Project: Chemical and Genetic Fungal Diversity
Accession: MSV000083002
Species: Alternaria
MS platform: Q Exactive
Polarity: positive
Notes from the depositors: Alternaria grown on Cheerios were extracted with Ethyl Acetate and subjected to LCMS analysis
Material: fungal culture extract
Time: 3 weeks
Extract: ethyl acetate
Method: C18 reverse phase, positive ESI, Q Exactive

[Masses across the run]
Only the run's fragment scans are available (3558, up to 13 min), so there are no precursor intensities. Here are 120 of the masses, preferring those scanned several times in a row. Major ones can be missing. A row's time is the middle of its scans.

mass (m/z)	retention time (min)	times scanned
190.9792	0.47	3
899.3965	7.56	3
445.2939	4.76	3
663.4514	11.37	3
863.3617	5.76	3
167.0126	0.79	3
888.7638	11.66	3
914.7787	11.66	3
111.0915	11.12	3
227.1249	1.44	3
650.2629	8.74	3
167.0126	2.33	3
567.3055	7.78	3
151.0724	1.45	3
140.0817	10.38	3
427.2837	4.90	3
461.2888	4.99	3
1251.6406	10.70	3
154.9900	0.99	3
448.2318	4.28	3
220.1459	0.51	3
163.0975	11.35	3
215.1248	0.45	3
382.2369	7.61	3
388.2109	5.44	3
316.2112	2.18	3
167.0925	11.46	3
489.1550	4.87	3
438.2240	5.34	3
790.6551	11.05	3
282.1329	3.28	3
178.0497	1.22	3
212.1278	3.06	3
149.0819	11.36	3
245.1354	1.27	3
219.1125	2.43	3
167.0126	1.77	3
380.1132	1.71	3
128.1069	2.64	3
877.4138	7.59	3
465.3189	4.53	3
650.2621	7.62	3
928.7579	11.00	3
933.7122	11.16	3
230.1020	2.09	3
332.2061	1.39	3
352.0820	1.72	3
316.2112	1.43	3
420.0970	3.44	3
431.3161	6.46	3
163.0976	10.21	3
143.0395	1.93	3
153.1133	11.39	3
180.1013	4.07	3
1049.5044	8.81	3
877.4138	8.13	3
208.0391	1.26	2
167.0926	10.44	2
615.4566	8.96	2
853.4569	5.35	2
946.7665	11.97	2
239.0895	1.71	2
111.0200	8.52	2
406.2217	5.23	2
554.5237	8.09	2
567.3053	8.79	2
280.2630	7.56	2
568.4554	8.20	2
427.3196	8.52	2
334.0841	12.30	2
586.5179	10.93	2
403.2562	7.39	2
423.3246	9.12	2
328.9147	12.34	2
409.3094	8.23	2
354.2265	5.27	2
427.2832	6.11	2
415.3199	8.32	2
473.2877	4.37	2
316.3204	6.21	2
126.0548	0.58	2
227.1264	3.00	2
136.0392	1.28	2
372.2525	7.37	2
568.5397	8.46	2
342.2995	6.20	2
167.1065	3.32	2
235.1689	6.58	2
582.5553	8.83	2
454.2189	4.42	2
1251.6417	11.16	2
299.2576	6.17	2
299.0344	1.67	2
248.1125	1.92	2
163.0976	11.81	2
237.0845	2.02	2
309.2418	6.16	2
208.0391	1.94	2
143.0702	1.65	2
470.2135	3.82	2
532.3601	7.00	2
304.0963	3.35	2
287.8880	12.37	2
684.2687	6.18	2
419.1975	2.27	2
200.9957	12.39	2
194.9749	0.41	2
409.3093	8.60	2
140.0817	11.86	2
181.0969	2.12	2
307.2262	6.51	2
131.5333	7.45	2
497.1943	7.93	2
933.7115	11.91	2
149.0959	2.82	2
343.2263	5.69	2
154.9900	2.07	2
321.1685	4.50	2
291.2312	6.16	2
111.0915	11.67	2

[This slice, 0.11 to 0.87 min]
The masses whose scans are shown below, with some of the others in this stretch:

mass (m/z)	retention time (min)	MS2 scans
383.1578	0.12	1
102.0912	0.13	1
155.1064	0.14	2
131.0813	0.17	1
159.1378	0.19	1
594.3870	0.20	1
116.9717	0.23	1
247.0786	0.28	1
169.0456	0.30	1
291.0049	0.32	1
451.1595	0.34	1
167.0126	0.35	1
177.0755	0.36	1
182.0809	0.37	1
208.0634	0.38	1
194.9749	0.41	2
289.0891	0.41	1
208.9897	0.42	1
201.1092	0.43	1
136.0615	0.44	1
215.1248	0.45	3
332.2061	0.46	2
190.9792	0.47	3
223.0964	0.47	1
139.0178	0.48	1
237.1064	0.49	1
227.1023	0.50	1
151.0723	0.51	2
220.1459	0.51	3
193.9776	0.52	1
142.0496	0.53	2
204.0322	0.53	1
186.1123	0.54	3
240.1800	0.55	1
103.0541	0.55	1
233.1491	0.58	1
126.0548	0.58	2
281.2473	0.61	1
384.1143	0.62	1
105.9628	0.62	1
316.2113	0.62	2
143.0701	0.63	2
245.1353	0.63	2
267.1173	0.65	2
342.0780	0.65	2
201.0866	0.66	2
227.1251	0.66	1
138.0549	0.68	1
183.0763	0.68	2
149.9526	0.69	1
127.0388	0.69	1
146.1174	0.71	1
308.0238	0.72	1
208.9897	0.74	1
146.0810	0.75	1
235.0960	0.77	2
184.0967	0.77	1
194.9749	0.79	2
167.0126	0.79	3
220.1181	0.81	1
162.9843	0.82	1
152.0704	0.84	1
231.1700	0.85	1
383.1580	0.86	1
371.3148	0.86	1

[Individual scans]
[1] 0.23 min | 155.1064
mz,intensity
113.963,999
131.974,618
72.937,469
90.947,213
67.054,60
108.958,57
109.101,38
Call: Ion formula C9H15O2+; adduct and structure open. This scan alone may not settle the call. Some main peaks are unassigned, so the spectrum may be mixed.

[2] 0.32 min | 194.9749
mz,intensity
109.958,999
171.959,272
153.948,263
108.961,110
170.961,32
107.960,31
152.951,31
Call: Likely inorganic or metal-containing ion. (p = 0.80)

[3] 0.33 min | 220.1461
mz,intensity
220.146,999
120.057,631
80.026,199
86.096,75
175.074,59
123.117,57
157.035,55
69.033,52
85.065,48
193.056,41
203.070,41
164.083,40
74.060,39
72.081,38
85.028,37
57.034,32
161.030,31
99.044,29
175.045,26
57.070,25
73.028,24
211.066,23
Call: C11H23ClNO+; most likely C11H22ClNO as [M+H]+. No structure assigned. (p = 0.71).
Structure candidates for C11H22ClNO [M+H]+, most likely first:
CC1(C)CC(O)CC(C)(C)N1CCCl (in silico), p=0.16
something else, p=0.84
Annotated peaks:
57.034 C3H5O+
69.033 C4H5O+
72.081 C4H10N+
74.060 C3H8NO+
80.026 C2H7ClN+
85.065 C5H9O+
86.096 C5H12N+
120.057 C5H11ClN+
123.117 C9H15+
164.083 C7H15ClNO+
220.146 precursor

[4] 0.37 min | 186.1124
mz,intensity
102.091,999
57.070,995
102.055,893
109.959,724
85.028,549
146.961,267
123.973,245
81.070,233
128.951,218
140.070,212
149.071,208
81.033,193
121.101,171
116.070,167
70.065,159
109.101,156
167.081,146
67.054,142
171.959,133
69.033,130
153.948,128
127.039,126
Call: C9H16NO3+; most likely C9H15NO3 as [M+H]+. No structure assigned. (p = 0.77).
Structure candidates for C9H15NO3 [M+H]+, most likely first:
CC(=O)CC(=O)NC(=O)CC(C)C (in silico), p=0.07
2-methyl-N-(3-oxobutanoyl)butanamide, CCC(C)C(=O)NC(=O)CC(C)=O, p=0.06
N-(3-oxobutanoyl)pentanamide, CCCCC(=O)NC(=O)CC(C)=O, p=0.04
something else, p=0.83
Annotated peaks:
57.070 C4H9+
67.054 C5H7+
69.033 C4H5O+
70.065 C4H8N+
81.033 C5H5O+
81.070 C6H9+
85.028 C4H5O2+
102.055 C4H8NO2+
102.091 C5H12NO+
109.101 C8H13+
116.070 C5H10NO2+
127.039 C6H7O3+
140.070 C7H10NO2+

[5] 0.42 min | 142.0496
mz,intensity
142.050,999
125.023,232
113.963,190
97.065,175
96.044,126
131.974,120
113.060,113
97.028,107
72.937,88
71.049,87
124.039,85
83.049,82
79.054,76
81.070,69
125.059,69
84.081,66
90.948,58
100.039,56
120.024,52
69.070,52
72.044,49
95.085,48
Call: Ion formula C6H8NO3+; adduct and structure open. This scan alone may not settle the call.

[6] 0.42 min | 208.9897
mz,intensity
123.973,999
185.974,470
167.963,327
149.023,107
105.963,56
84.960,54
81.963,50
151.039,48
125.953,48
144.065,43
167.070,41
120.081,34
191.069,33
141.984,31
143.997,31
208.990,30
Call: Likely calcium adduct ion: CaC3H9N2O4S+. (p = 0.66)

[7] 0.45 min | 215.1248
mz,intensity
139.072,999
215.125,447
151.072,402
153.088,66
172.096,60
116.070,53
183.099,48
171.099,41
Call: [M+H]+ of C7H14N6O2; best candidate, uncertain: 2-N,4-N-bis(methoxymethyl)-1,3,5-triazine-2,4,6-triamine, COCNc1nc(N)nc(NCOC)n1. (p = 0.67). Likely class: Triazines.
Structure candidates for C7H14N6O2 [M+H]+, most likely first:
2-N,4-N-bis(methoxymethyl)-1,3,5-triazine-2,4,6-triamine, COCNc1nc(N)nc(NCOC)n1, p=0.67
2-N,2-N-bis(methoxymethyl)-1,3,5-triazine-2,4,6-triamine, COCN(COC)c1nc(N)nc(N)n1, p=0.10
something else, p=0.23
Annotated peaks:
183.099 C6H11N6O+
215.125 precursor

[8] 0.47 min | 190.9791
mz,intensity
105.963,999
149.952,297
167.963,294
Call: Likely inorganic or metal-containing ion. (p = 0.80)

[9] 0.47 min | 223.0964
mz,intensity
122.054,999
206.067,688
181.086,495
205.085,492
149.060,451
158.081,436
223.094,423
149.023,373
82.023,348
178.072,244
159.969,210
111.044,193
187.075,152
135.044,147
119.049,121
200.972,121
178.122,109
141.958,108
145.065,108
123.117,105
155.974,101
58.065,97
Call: Ion formula C12H15O4+; adduct and structure open. This scan alone may not settle the call.

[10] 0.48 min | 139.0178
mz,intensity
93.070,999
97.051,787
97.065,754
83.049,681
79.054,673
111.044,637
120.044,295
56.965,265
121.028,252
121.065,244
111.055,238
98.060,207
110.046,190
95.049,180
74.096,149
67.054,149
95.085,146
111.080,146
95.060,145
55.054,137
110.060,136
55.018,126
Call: Fragments with one fitting formula: 55.054 C4H7+.

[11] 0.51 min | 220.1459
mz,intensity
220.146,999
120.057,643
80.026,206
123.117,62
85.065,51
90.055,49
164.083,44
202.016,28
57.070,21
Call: C11H23ClNO+; most likely C11H22ClNO as [M+H]+. No structure assigned. (p = 0.80). Likely class: Piperidines.
Structure candidates for C11H22ClNO [M+H]+, most likely first:
CC1(C)CC(O)CC(C)(C)N1CCCl (in silico), p=0.18
something else, p=0.82
Annotated peaks:
80.026 C2H7ClN+
85.065 C5H9O+
120.057 C5H11ClN+
123.117 C9H15+
164.083 C7H15ClNO+
220.146 precursor

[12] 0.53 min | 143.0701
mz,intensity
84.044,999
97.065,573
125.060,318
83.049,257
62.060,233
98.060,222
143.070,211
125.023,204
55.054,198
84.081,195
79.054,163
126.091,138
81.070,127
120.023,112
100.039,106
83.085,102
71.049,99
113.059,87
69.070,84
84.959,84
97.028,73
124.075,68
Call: Precursor loses H2O to 125.060, CH2O2 to 97.065, C2H4O2 to 83.049, CH2O2 + H2O to 79.054. Fragments with one fitting formula: 125.060 C7H9O2+, 113.059 C6H9O2+, 100.039 C4H6NO2+, 98.060 C5H8NO+, 97.065 C6H9O+, 97.028 C5H5O2+, 84.044 C4H6NO+, 83.085 C6H11+, 83.049 C5H7O+, 81.070 C6H9+, 79.054 C6H7+, 71.049 C4H7O+, 69.070 C5H9+, 62.060 C2H8NO+, 55.054 C4H7+. Commonly read as 84.044 (glutamate or glutamine fragment), though other structures fit.

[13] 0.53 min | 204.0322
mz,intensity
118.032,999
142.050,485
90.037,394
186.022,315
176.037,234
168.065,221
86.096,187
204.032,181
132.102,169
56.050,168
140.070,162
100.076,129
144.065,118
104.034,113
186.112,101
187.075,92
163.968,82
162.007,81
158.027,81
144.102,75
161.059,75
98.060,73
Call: C7H10NO4S+; most likely C7H9NO4S as [M+H]+. No structure assigned. (p = 0.82).
Structure candidates for C7H9NO4S [M+H]+, most likely first:
O=C(O)CC(=O)NC1CCSC1=O (in silico), p=0.20
something else, p=0.80
Annotated peaks:
56.050 C3H6N+
90.037 C3H8NS+
98.060 C5H8NO+
100.076 C5H10NO+
104.034 C3H6NO3+
118.032 C4H8NOS+
140.070 C7H10NO2+
142.050 C6H8NO3+
144.065 C6H10NO3+
158.027 C6H8NO2S+
176.037 C6H10NO3S+
186.022 C7H8NO3S+
204.032 precursor

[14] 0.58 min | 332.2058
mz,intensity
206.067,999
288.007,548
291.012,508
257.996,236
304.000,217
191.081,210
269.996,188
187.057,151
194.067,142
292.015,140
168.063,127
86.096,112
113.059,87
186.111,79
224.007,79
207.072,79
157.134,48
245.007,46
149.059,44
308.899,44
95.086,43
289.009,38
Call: Best ion formula, uncertain: C16H30NO6+. This scan alone may not settle the call.

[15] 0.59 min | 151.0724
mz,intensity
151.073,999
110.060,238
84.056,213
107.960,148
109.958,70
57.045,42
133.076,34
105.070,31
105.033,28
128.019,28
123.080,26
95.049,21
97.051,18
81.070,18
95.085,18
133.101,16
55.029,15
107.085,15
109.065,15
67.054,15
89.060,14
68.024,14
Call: Fragments with one fitting formula: 110.060 C6H8NO+, 109.065 C7H9O+, 97.051 C3H5N4+, 95.085 C7H11+, 95.049 C6H7O+, 89.060 C4H9O2+, 84.056 C3H6N3+, 81.070 C6H9+, 68.024 C2H2N3+, 67.054 C5H7+, 57.045 C2H5N2+.

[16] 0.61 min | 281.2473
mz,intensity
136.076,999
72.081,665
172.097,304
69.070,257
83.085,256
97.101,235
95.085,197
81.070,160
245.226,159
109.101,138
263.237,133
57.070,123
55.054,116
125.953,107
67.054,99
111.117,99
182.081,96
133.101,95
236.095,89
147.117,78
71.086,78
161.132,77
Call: Ion formula C18H33O2+; adduct and structure open. Some main peaks are unassigned, so the spectrum may be mixed.

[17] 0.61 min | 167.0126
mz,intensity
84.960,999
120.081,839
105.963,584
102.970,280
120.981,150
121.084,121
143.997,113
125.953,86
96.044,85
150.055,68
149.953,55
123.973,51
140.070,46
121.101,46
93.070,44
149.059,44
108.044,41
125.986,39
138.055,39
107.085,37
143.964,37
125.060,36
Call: Likely inorganic or metal-containing ion. This scan alone may not settle the call. (p = 0.78)

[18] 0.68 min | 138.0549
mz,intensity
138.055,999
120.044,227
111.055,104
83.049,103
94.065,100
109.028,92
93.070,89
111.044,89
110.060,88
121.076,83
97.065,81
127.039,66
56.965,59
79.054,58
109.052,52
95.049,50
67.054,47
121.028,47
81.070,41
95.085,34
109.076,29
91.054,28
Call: Ion formula C7H8NO2+; adduct and structure open. (p = 1.00).
Annotated peaks:
67.054 C5H7+
79.054 C6H7+
83.049 C5H7O+
94.065 C6H8N+
95.049 C6H7O+
109.028 C6H5O2+
109.052 C6H7NO+•
110.060 C6H8NO+
111.044 C6H7O2+
120.044 C7H6NO+
121.028 C7H5O2+
138.055 precursor

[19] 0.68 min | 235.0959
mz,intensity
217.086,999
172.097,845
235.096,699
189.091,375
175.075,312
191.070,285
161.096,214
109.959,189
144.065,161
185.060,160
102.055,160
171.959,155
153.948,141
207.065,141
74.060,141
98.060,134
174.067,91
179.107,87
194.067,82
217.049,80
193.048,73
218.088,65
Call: C13H15O4+; most likely C13H14O4 as [M+H]+. No structure assigned. (p = 0.95).
Annotated peaks:
161.096 C11H13O+
175.075 C11H11O2+
179.107 C11H15O2+
185.060 C12H9O2+
189.091 C12H13O2+
191.070 C11H11O3+
207.065 C11H11O4+
217.086 C13H13O3+
235.096 precursor

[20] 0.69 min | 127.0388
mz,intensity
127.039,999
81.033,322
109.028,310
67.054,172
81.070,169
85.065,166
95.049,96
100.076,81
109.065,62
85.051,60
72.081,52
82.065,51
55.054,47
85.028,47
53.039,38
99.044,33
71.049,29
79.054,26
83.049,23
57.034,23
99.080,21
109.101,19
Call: Ion formula C6H7O3+; adduct and structure open. (p = 1.00).
Annotated peaks:
53.039 C4H5+
55.054 C4H7+
57.034 C3H5O+
71.049 C4H7O+
81.033 C5H5O+
83.049 C5H7O+
85.028 C4H5O2+
99.044 C5H7O2+
109.028 C6H5O2+
127.039 precursor

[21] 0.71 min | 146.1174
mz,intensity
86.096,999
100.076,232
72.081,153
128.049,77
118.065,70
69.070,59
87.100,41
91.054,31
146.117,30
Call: Ion formula C7H16NO2+; adduct and structure open. (p = 1.00). Likely class: Carboxylic acids and derivatives.
Annotated peaks:
69.070 C5H9+
72.081 C4H10N+
86.096 C5H12N+
100.076 C5H10NO+
146.117 precursor

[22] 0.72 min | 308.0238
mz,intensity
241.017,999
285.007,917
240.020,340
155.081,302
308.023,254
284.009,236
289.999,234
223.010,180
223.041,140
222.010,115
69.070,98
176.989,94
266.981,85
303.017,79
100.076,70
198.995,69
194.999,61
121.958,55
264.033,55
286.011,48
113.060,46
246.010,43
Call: Fragments with one fitting formula: 100.076 C5H10NO+, 69.070 C5H9+.

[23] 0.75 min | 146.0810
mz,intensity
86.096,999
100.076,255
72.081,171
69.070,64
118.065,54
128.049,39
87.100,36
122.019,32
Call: C6H12NO3+; most likely C6H11NO3 as [M+H]+. No structure assigned. (p = 0.90). Likely class: Carboxylic acids and derivatives.
Structure candidates for C6H11NO3 [M+H]+, most likely first:
2-formamido-3-methylbutanoic acid, CC(C)C(NC=O)C(=O)O, p=0.48
something else, p=0.52
Annotated peaks:
69.070 C5H9+
72.081 C4H10N+
100.076 C5H10NO+

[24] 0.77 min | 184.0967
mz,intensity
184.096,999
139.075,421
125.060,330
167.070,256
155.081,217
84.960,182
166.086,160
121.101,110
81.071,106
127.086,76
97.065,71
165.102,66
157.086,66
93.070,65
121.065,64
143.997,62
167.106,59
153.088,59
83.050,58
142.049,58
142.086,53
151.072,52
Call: Ion formula C9H14NO3+; adduct and structure open. (p = 0.99).
Annotated peaks:
81.071 C6H9+
83.050 C5H7O+
93.070 C7H9+
97.065 C6H9O+
121.065 C8H9O+
125.060 C7H9O2+
139.075 C8H11O2+
142.049 C6H8NO3+
142.086 C7H12NO2+
166.086 C9H12NO2+
167.070 C9H11O3+
184.096 precursor

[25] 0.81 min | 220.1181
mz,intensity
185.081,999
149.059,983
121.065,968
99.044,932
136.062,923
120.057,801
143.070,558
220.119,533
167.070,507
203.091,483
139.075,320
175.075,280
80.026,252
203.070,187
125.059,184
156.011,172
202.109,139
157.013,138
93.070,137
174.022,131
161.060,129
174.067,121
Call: C9H18NO5+; most likely C9H14O5 as [M+NH4]+. No structure assigned. (p = 0.99).
Annotated peaks:
80.026 C5H4O+•
93.070 C7H9+
99.044 C5H7O2+
120.057 C8H8O+•
121.065 C8H9O+
125.059 C7H9O2+
139.075 C8H11O2+
143.070 C7H11O3+
149.059 C9H9O2+
167.070 C9H11O3+
185.081 C9H13O4+
203.091 C9H15O5+
220.119 precursor

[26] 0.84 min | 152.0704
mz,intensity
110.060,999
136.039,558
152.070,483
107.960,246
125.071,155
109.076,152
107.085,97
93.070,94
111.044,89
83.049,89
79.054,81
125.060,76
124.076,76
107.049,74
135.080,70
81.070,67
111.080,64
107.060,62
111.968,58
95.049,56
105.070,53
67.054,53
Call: Ion formula C8H10NO2+; adduct and structure open. (p = 1.00).
Structure candidates for C8H9NO2 [M+H]+, most likely first:
Acetaminophen, CC(=O)Nc1ccc(O)cc1, p=0.19
1-(4-amino-2-hydroxyphenyl)ethanone, CC(=O)c1ccc(N)cc1O, p=0.05
3-Acetamidophenol, CC(=O)Nc1cccc(O)c1, p=0.04
something else, p=0.72
Annotated peaks:
67.054 C5H7+
79.054 C6H7+
81.070 C6H9+
83.049 C5H7O+
93.070 C7H9+
95.049 C6H7O+
107.049 C7H7O+
110.060 C6H8NO+
111.044 C6H7O2+
124.076 C7H10NO+
125.060 C7H9O2+
136.039 C7H6NO2+
152.070 precursor

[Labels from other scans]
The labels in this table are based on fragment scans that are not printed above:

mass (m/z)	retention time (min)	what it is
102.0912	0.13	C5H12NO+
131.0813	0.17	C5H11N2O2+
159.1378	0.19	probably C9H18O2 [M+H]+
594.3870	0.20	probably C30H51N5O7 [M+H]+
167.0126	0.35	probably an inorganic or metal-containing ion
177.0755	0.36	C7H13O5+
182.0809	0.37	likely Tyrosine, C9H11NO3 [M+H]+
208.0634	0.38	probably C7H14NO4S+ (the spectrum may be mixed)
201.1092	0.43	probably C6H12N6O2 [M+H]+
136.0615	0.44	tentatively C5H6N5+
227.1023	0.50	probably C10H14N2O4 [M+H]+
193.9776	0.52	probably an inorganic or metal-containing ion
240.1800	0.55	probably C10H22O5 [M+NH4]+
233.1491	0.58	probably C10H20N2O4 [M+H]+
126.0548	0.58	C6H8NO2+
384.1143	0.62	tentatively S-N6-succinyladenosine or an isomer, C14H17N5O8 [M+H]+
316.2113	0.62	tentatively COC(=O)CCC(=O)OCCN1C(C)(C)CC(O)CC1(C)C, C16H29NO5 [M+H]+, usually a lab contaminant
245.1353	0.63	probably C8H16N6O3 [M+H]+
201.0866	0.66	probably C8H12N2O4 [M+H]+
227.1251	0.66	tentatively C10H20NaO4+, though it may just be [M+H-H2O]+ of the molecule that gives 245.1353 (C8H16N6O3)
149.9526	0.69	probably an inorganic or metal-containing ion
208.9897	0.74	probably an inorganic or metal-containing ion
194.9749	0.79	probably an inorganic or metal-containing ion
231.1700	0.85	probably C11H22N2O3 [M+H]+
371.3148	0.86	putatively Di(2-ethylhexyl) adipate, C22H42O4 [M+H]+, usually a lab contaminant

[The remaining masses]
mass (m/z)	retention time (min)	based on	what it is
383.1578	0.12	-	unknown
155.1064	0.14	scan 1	probably C9H15O2+ (the spectrum may be mixed)
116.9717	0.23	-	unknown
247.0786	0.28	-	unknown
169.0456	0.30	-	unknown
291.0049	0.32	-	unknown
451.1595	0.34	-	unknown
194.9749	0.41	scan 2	probably an inorganic or metal-containing ion
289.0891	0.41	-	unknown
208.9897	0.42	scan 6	probably a calcium adduct ion
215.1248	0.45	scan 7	tentatively 2-N,4-N-bis(methoxymethyl)-1,3,5-triazine-2,4,6-triamine, C7H14N6O2 [M+H]+, usually a lab contaminant
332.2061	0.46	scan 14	tentatively C16H30NO6+
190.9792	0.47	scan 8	probably an inorganic or metal-containing ion
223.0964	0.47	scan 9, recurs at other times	probably C12H15O4+ (perhaps background, or a peak's tail)
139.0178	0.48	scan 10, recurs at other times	unknown (perhaps background, or a peak's tail)
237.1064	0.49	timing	probably [M+Na]+ of the molecule that gives 215.1248 (C7H14N6O2), usually a lab contaminant
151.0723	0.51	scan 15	unknown
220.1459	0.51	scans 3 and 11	probably C11H22ClNO [M+H]+
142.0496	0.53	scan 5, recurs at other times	probably C6H8NO3+ (perhaps background, or a peak's tail)
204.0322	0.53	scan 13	probably C7H9NO4S [M+H]+
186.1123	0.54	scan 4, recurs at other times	probably C9H15NO3 [M+H]+ (perhaps background, or a peak's tail)
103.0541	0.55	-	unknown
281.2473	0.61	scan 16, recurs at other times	probably C18H33O2+ (the spectrum may be mixed) (perhaps background, or a peak's tail)
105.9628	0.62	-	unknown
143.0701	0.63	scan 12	unknown
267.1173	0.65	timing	probably [M+Na]+ of the molecule that gives 245.1353 (C8H16N6O3)
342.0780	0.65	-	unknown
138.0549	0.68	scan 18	C7H8NO2+
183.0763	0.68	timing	probably [M+H-H2O]+ of the molecule that gives 201.0866 (C8H12N2O4)
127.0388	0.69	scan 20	C6H7O3+
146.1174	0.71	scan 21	C7H16NO2+
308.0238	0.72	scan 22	unknown
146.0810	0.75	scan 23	probably C6H11NO3 [M+H]+
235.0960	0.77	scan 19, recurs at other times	probably C13H14O4 [M+H]+ (perhaps background, or a peak's tail)
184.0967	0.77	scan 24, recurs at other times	C9H14NO3+ (perhaps background, or a peak's tail)
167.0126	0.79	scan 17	probably an inorganic or metal-containing ion
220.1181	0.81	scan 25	probably C9H14O5 [M+NH4]+
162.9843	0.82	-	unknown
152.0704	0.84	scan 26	C8H10NO2+
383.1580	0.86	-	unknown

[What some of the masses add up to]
- At 0.45 min, 2 masses probably come from one molecule, tentatively 2-N,4-N-bis(methoxymethyl)-1,3,5-triazine-2,4,6-triamine (C7H14N6O2), usually a lab contaminant: 215.1248 [M+H]+ and 237.1064 [M+Na]+.
- At 0.63 min, 2 masses probably come from one molecule, C8H16N6O3: 245.1353 [M+H]+ and 267.1173 [M+Na]+.
- At 0.66 min, 2 masses probably come from one molecule, C8H12N2O4: 201.0866 [M+H]+ and 183.0763 [M+H-H2O]+.